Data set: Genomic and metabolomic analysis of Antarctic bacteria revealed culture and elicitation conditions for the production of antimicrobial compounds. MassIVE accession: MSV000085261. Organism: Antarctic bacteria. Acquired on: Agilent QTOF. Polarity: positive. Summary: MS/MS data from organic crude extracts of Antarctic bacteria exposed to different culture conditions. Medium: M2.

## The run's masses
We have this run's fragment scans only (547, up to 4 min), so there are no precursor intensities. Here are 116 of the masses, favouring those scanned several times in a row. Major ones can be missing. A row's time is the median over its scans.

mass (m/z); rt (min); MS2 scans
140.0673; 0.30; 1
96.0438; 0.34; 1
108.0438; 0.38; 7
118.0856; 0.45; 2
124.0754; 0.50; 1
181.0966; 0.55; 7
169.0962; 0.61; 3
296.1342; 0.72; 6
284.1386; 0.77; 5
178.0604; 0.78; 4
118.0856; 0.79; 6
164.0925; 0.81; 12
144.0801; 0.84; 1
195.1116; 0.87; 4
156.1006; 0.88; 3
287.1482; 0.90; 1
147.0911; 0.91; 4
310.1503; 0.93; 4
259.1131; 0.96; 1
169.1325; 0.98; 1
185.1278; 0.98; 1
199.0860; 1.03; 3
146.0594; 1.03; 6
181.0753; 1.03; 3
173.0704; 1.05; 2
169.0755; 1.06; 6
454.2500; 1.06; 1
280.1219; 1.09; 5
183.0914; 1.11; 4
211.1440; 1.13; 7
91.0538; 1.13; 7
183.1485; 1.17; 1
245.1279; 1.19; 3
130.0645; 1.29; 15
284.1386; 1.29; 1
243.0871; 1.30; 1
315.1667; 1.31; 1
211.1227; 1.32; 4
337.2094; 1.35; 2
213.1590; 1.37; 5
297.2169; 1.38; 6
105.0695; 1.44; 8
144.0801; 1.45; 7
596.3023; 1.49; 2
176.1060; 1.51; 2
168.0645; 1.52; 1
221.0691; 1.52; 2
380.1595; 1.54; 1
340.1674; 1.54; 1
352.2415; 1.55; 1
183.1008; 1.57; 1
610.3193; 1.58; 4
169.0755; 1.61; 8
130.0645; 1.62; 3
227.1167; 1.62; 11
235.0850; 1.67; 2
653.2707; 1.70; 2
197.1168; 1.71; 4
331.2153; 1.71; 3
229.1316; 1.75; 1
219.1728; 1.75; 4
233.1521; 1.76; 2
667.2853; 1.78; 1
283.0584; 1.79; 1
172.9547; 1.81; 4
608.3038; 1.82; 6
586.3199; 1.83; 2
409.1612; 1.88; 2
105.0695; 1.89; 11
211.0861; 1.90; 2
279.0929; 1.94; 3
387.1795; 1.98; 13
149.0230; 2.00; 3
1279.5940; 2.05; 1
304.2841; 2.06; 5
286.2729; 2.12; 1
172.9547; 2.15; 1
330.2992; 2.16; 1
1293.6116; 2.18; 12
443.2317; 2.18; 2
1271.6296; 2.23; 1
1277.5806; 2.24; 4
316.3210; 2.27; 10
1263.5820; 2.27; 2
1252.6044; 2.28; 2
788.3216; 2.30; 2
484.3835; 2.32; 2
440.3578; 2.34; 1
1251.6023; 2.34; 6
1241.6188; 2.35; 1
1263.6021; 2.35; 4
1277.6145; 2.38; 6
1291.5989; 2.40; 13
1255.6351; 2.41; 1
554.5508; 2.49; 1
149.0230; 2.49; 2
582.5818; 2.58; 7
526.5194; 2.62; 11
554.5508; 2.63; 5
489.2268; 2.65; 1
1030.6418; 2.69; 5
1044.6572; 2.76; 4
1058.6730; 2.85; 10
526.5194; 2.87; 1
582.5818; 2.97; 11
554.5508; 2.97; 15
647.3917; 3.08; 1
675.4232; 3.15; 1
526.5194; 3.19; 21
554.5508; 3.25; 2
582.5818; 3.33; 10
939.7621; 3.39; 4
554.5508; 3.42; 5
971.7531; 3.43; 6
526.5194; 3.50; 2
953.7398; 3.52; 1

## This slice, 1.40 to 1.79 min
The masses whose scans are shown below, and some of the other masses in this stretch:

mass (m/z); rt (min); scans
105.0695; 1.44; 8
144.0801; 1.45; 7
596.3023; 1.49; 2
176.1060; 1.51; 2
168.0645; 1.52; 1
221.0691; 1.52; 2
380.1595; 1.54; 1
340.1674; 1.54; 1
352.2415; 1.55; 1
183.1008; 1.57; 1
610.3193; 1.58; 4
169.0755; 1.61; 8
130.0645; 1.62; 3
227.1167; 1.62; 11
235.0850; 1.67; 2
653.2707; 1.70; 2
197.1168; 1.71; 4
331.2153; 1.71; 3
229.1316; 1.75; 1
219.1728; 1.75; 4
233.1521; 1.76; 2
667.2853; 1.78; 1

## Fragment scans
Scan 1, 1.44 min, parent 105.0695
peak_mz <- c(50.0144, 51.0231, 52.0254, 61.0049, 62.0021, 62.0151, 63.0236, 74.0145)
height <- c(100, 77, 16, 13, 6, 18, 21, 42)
Ion formula C8H9+; adduct and structure open.
Peaks:
63.0236 C5H3+ (loss of C3H6)
51.0231 C4H3+ (loss of C4H6)

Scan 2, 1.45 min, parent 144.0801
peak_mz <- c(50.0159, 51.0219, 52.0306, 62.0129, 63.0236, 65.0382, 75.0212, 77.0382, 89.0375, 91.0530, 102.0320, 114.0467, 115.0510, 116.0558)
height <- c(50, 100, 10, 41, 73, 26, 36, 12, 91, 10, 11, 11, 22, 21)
Ion formula C10H10N+; adduct and structure open. Class: Quinolines and derivatives.
Peaks:
102.0320 C7H4N+ (loss of C3H6)
91.0530 C7H7+ (loss of C3H3N)
89.0375 C7H5+ (loss of C3H5N)
77.0382 C6H5+ (loss of C4H5N)
65.0382 C5H5+ (loss of C5H5N)
63.0236 C5H3+ (loss of C5H7N)
51.0219 C4H3+ (loss of C6H7N)

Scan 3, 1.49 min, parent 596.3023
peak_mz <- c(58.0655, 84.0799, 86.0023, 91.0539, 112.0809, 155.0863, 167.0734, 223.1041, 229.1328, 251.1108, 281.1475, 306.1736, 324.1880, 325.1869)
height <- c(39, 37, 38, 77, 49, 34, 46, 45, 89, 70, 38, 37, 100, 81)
By mass alone: 84.0799 C5H10N+, 58.0655 C3H8N+. Often a marker: 84.0799 (lysine or pipecolate immonium); isomers are possible. No formula scored well. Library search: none.

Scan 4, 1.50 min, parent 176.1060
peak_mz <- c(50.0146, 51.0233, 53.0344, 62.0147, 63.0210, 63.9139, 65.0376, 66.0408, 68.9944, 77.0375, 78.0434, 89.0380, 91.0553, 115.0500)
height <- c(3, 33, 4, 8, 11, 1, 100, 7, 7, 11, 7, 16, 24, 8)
Ion formula C11H14NO+; adduct and structure open.
Peaks:
91.0553 C7H7+ (loss of C4H7NO)
89.0380 C7H5+ (loss of C4H9NO)
77.0375 C6H5+ (loss of C5H9NO)
65.0376 C5H5+
51.0233 C4H3+

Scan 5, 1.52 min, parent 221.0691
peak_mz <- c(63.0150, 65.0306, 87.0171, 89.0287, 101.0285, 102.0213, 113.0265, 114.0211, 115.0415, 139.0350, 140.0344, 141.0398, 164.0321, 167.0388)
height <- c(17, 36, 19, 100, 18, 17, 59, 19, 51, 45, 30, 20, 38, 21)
Ion formula C14H9N2O+; adduct and structure open. A better scan would help confirm this. Some main peaks are unassigned, so the spectrum may be mixed.

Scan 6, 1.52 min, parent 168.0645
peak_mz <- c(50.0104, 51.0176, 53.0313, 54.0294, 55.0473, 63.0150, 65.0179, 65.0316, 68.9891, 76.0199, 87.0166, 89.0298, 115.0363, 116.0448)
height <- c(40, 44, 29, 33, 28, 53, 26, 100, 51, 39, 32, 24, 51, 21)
Ion formula probably C8H10NO3+. A better scan would help confirm this. Some main peaks are unassigned, so the spectrum may be mixed.

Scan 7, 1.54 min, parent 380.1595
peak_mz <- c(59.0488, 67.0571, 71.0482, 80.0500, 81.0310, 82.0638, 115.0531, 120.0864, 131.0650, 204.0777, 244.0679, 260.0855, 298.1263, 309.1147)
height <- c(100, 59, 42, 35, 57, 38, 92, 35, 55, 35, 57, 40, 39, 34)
By mass alone: 80.0500 C5H6N+, 59.0488 C3H7O+. No formula scored well. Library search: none.

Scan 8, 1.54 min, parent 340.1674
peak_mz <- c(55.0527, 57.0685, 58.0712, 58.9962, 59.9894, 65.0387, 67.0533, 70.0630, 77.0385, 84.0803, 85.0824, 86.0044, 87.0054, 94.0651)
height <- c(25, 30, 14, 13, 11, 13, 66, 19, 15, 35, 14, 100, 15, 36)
By mass alone: 94.0651 C6H8N+, 84.0803 C5H10N+, 77.0385 C6H5+, 65.0387 C5H5+, 57.0685 C4H9+, 55.0527 C4H7+. Often a marker: 84.0803 (lysine or pipecolate immonium); isomers are possible. Formula candidates: C16H26N3O3S+ 0.15. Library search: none.

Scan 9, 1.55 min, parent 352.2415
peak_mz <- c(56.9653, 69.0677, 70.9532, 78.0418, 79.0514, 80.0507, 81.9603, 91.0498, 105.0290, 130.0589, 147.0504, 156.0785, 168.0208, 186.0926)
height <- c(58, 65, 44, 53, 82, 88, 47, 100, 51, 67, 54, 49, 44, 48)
By mass alone: 80.0507 C5H6N+. No formula scored well. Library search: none.

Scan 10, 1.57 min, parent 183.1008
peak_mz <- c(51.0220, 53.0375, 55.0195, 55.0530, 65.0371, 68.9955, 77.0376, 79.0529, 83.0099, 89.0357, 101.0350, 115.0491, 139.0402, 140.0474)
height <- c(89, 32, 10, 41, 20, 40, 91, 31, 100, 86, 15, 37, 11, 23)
Ion C10H15O3+, likely [M+H]+ of C10H14O3; structure open.
Structure candidates for C10H14O3 [M+H]+, most likely first:
0.07 Germicidin J, CCCCc1cc(O)c(C)c(=O)o1
0.06 2-cyclohexyloxy-2H-furan-5-one, O=C1C=CC(OC2CCCCC2)O1
0.04 Annularin D, CCCc1oc(=O)cc(OC)c1C
0.83 other
Peaks:
79.0529 C6H7+
77.0376 C6H5+
68.9955 C3HO2+
65.0371 C5H5+
55.0530 C4H7+
53.0375 C4H5+
51.0220 C4H3+

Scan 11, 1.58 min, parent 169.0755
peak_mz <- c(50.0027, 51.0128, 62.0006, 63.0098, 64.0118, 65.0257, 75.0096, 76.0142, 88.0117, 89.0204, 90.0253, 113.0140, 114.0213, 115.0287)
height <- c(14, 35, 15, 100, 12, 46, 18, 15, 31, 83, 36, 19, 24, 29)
Ion formula C11H9N2+; adduct and structure open. A better scan would help confirm this. Some main peaks are unassigned, so the spectrum may be mixed.

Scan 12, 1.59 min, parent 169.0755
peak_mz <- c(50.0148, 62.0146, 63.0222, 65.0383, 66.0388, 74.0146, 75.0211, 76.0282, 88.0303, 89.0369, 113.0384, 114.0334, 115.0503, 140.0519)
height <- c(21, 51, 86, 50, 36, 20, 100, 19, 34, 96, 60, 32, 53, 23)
Tentatively Norharman, c1ccc2c(c1)[nH]c1cnccc12 (C11H8N2, [M+H]+).
Structure candidates for C11H8N2 [M+H]+, most likely first:
0.52 Norharman, c1ccc2c(c1)[nH]c1cnccc12
0.04 C1=Cc2c[nH]c3cccc(c23)C=N1
0.44 other
Peaks:
113.0384 C9H5+ (loss of C2H4N2)
89.0369 C7H5+ (loss of C4H4N2)
65.0383 C5H5+
63.0222 C5H3+

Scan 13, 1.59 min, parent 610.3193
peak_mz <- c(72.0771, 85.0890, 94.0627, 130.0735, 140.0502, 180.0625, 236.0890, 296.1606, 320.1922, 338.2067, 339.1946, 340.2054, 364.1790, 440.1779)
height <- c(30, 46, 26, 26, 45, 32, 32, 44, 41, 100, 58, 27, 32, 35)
No formula scored well. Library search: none.

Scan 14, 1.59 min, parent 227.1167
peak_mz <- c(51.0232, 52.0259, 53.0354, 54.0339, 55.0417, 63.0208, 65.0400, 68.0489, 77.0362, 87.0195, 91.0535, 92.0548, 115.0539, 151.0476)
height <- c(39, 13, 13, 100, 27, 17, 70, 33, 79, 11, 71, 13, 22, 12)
Ion formula probably C14H15N2O+. A better scan would help confirm this.
Peaks:
115.0539 C9H7+
91.0535 C7H7+
68.0489 C4H6N+
65.0400 C5H5+
54.0339 C3H4N+
51.0232 C4H3+

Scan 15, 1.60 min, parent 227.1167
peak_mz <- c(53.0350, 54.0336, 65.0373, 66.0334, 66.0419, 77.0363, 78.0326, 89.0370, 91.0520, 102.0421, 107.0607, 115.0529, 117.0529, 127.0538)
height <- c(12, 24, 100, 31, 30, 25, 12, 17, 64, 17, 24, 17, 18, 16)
Ion formula probably C14H15N2O+. Class: Benzene and substituted derivatives.
Peaks:
127.0538 C10H7+
115.0529 C9H7+
107.0607 C6H7N2+
89.0370 C7H5+
78.0326 C5H4N+
66.0334 C4H4N+
65.0373 C5H5+
54.0336 C3H4N+

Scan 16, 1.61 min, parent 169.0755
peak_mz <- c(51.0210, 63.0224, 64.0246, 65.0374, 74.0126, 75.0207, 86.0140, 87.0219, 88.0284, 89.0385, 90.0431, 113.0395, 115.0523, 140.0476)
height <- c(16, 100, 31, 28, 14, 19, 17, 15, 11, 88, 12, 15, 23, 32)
Tentatively Norharman, c1ccc2c(c1)[nH]c1cnccc12 (C11H8N2, [M+H]+).
Structure candidates for C11H8N2 [M+H]+, most likely first:
0.53 Norharman, c1ccc2c(c1)[nH]c1cnccc12
0.04 C1=Cc2c[nH]c3cccc(c23)C=N1
0.43 other
Peaks:
140.0476 C10H6N+ (loss of CH3N)
115.0523 C9H7+ (loss of C2H2N2)
113.0395 C9H5+ (loss of C2H4N2)
89.0385 C7H5+ (loss of C4H4N2)
65.0374 C5H5+
63.0224 C5H3+

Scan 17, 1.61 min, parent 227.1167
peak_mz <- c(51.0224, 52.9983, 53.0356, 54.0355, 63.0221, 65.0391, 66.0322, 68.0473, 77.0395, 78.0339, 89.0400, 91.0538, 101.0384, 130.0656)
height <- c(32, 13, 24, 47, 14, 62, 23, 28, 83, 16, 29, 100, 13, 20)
Ion formula probably C14H15N2O+.
Peaks:
130.0656 C9H8N+ (loss of C5H7NO)
101.0384 C8H5+
91.0538 C7H7+
78.0339 C5H4N+
77.0395 C6H5+
66.0322 C4H4N+
65.0391 C5H5+
63.0221 C5H3+
51.0224 C4H3+

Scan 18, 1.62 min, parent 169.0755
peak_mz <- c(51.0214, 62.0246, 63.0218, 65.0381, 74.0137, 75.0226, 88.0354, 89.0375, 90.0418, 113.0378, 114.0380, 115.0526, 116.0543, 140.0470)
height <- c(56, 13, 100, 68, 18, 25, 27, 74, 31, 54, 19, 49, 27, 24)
Tentatively Norharman, c1ccc2c(c1)[nH]c1cnccc12 (C11H8N2, [M+H]+).
Structure candidates for C11H8N2 [M+H]+, most likely first:
0.51 Norharman, c1ccc2c(c1)[nH]c1cnccc12
0.04 C1=Cc2c[nH]c3cccc(c23)C=N1
0.45 other
Peaks:
115.0526 C9H7+ (loss of C2H2N2)
113.0378 C9H5+ (loss of C2H4N2)
89.0375 C7H5+ (loss of C4H4N2)
65.0381 C5H5+
63.0218 C5H3+
51.0214 C4H3+

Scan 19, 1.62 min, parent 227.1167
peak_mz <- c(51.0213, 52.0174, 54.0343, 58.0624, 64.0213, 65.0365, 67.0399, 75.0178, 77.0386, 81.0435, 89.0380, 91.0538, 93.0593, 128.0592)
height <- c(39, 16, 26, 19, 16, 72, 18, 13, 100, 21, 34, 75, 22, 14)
Ion formula probably C14H15N2O+.
Peaks:
91.0538 C7H7+
89.0380 C7H5+
81.0435 C4H5N2+
77.0386 C6H5+
54.0343 C3H4N+
52.0174 C3H2N+
51.0213 C4H3+

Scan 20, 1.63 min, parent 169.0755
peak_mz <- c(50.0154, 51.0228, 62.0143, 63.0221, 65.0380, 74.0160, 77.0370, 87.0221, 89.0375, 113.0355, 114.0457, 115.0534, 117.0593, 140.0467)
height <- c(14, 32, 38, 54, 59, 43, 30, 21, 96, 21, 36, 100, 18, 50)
Tentatively Norharman, c1ccc2c(c1)[nH]c1cnccc12 (C11H8N2, [M+H]+).
Structure candidates for C11H8N2 [M+H]+, most likely first:
0.52 Norharman, c1ccc2c(c1)[nH]c1cnccc12
0.04 C1=Cc2c[nH]c3cccc(c23)C=N1
0.44 other
Peaks:
115.0534 C9H7+ (loss of C2H2N2)
89.0375 C7H5+ (loss of C4H4N2)
77.0370 C6H5+ (loss of C5H4N2)
65.0380 C5H5+
63.0221 C5H3+
51.0228 C4H3+

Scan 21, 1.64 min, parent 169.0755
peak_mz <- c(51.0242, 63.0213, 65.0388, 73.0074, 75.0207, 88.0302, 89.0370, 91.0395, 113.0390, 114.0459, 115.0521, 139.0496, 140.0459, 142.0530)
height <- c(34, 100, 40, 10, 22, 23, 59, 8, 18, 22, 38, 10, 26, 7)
Tentatively Norharman, c1ccc2c(c1)[nH]c1cnccc12 (C11H8N2, [M+H]+).
Structure candidates for C11H8N2 [M+H]+, most likely first:
0.52 Norharman, c1ccc2c(c1)[nH]c1cnccc12
0.04 C1=Cc2c[nH]c3cccc(c23)C=N1
0.44 other
Peaks:
113.0390 C9H5+ (loss of C2H4N2)
89.0370 C7H5+ (loss of C4H4N2)
65.0388 C5H5+
63.0213 C5H3+
51.0242 C4H3+

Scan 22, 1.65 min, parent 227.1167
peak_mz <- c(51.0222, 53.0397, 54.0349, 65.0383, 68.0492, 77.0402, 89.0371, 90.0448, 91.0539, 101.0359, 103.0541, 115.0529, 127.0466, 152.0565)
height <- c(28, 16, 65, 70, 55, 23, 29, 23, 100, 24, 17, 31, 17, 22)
Ion formula probably C14H15N2O+. A better scan would help confirm this.
Peaks:
115.0529 C9H7+
103.0541 C8H7+
91.0539 C7H7+
89.0371 C7H5+
68.0492 C4H6N+
65.0383 C5H5+
54.0349 C3H4N+
53.0397 C4H5+
51.0222 C4H3+

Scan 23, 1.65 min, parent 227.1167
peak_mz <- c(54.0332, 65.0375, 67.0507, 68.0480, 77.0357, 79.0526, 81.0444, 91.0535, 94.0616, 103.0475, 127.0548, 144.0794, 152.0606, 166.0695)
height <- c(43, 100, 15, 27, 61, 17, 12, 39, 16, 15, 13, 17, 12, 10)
Ion formula probably C14H15N2O+.
Structure candidates for C14H15N2O [M]+, most likely first:
0.25 Enisamium, C[n+]1ccc(C(=O)NCc2ccccc2)cc1
0.75 other
Peaks:
144.0794 C10H10N+ (loss of C4H5NO)
127.0548 C10H7+
91.0535 C7H7+
81.0444 C4H5N2+
79.0526 C6H7+
68.0480 C4H6N+
65.0375 C5H5+
54.0332 C3H4N+

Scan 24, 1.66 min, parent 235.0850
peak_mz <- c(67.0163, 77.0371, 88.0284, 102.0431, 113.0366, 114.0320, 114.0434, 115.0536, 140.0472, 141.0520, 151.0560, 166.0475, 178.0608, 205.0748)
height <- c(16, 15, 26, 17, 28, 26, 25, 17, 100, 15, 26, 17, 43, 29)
Ion formula probably C15H11N2O+. A better scan would help confirm this. Some main peaks are unassigned, so the spectrum may be mixed.

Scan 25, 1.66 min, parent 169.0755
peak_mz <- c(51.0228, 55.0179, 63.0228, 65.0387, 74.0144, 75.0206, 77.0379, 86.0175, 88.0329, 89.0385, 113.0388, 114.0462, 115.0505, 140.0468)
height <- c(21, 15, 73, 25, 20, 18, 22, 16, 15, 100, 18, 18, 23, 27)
Tentatively Norharman, c1ccc2c(c1)[nH]c1cnccc12 (C11H8N2, [M+H]+).
Structure candidates for C11H8N2 [M+H]+, most likely first:
0.52 Norharman, c1ccc2c(c1)[nH]c1cnccc12
0.04 C1=Cc2c[nH]c3cccc(c23)C=N1
0.44 other
Peaks:
113.0388 C9H5+ (loss of C2H4N2)
89.0385 C7H5+ (loss of C4H4N2)
77.0379 C6H5+ (loss of C5H4N2)
65.0387 C5H5+
63.0228 C5H3+
51.0228 C4H3+

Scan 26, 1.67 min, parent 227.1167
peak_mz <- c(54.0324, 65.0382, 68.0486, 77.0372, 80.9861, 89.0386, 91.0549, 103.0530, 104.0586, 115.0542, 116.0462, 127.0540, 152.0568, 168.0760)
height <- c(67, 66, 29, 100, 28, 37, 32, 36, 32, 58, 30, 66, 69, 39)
Ion formula probably C14H15N2O+. A better scan would help confirm this.
Peaks:
127.0540 C10H7+
115.0542 C9H7+
103.0530 C8H7+
91.0549 C7H7+
89.0386 C7H5+
77.0372 C6H5+
68.0486 C4H6N+
65.0382 C5H5+
54.0324 C3H4N+

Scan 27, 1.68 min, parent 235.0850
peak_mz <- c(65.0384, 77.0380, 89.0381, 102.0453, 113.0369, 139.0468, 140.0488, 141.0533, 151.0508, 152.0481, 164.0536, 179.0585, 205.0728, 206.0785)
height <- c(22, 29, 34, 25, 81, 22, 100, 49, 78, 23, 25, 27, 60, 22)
Ion formula C15H11N2O+; adduct and structure open. A better scan would help confirm this.

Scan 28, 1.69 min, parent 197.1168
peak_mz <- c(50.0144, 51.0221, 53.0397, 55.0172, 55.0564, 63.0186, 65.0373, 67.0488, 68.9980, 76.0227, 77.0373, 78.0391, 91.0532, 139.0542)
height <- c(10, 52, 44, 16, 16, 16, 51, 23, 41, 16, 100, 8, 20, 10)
Ion C11H17O3+, likely [M+H]+ of C11H16O3; structure open.
Peaks:
91.0532 C7H7+
77.0373 C6H5+
68.9980 C3HO2+
65.0373 C5H5+
55.0172 C3H3O+
53.0397 C4H5+
51.0221 C4H3+

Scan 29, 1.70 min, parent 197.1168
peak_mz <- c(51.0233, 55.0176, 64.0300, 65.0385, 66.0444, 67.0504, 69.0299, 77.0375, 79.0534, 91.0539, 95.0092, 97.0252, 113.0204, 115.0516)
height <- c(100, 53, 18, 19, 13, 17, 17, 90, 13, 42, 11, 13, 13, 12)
Ion C11H17O3+, likely [M+H]+ of C11H16O3; structure open.
Peaks:
91.0539 C7H7+
79.0534 C6H7+
77.0375 C6H5+
65.0385 C5H5+
55.0176 C3H3O+
51.0233 C4H3+

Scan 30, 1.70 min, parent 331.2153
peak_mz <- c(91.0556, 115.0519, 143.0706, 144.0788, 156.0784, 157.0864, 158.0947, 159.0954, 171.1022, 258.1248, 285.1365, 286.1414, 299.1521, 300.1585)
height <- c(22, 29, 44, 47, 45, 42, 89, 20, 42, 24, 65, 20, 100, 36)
Ion formula probably C23H27N2+. A better scan would help confirm this. Some main peaks are unassigned, so the spectrum may be mixed.

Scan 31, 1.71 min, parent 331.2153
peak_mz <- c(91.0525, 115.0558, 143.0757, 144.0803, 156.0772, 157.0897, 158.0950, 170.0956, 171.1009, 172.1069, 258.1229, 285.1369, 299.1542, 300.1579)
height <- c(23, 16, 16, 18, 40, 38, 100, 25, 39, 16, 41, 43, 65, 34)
Ion formula probably C23H27N2+. A better scan would help confirm this. Some main peaks are unassigned, so the spectrum may be mixed.

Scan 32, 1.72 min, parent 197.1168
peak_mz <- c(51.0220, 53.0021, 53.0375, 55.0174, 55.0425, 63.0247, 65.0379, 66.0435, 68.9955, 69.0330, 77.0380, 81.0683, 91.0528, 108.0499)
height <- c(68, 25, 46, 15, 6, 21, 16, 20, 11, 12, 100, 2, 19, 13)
Ion C11H17O3+, likely [M+H]+ of C11H16O3; structure open.
Peaks:
91.0528 C7H7+
77.0380 C6H5+
69.0330 C4H5O+
68.9955 C3HO2+
65.0379 C5H5+
55.0174 C3H3O+
53.0375 C4H5+
53.0021 C3HO+
51.0220 C4H3+

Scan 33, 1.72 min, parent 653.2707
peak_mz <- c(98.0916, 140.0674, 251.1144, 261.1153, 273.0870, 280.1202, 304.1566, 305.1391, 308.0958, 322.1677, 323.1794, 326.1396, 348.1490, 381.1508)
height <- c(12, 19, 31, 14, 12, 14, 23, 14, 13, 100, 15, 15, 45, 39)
No formula scored well. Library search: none.

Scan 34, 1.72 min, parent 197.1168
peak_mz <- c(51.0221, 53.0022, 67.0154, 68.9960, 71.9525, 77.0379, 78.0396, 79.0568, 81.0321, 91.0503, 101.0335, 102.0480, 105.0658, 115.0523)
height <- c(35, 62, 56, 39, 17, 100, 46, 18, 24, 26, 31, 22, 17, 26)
Ion formula probably C11H17O3+.

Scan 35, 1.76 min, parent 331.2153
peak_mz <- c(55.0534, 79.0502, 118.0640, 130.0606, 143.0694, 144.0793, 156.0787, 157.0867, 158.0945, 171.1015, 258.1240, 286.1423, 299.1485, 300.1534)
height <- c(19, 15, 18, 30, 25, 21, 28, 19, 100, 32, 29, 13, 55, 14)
Ion formula probably C23H27N2+. Some main peaks are unassigned, so the spectrum may be mixed.

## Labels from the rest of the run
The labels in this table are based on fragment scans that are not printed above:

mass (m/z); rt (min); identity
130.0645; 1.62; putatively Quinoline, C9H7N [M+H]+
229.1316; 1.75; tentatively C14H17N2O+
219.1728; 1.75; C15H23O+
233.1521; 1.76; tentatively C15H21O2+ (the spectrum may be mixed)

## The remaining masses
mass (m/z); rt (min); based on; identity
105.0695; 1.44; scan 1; C8H9+
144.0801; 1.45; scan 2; C10H10N+
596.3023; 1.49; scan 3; unknown
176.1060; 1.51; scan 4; C11H14NO+
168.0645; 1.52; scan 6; tentatively C8H10NO3+ (the spectrum may be mixed)
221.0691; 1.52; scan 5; probably C14H9N2O+ (the spectrum may be mixed)
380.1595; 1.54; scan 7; unknown
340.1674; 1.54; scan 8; unknown
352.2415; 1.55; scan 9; unknown
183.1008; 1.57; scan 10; probably C10H14O3 [M+H]+
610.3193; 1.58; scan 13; unknown
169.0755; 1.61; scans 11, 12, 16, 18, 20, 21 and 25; tentatively Norharman, C11H8N2 [M+H]+
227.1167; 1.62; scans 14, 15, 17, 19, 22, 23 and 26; tentatively C14H15N2O+
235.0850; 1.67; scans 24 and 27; tentatively C15H11N2O+ (the spectrum may be mixed)
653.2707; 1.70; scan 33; unknown
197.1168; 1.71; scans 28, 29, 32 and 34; probably C11H16O3 [M+H]+
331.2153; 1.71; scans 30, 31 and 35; tentatively C23H27N2+ (the spectrum may be mixed)
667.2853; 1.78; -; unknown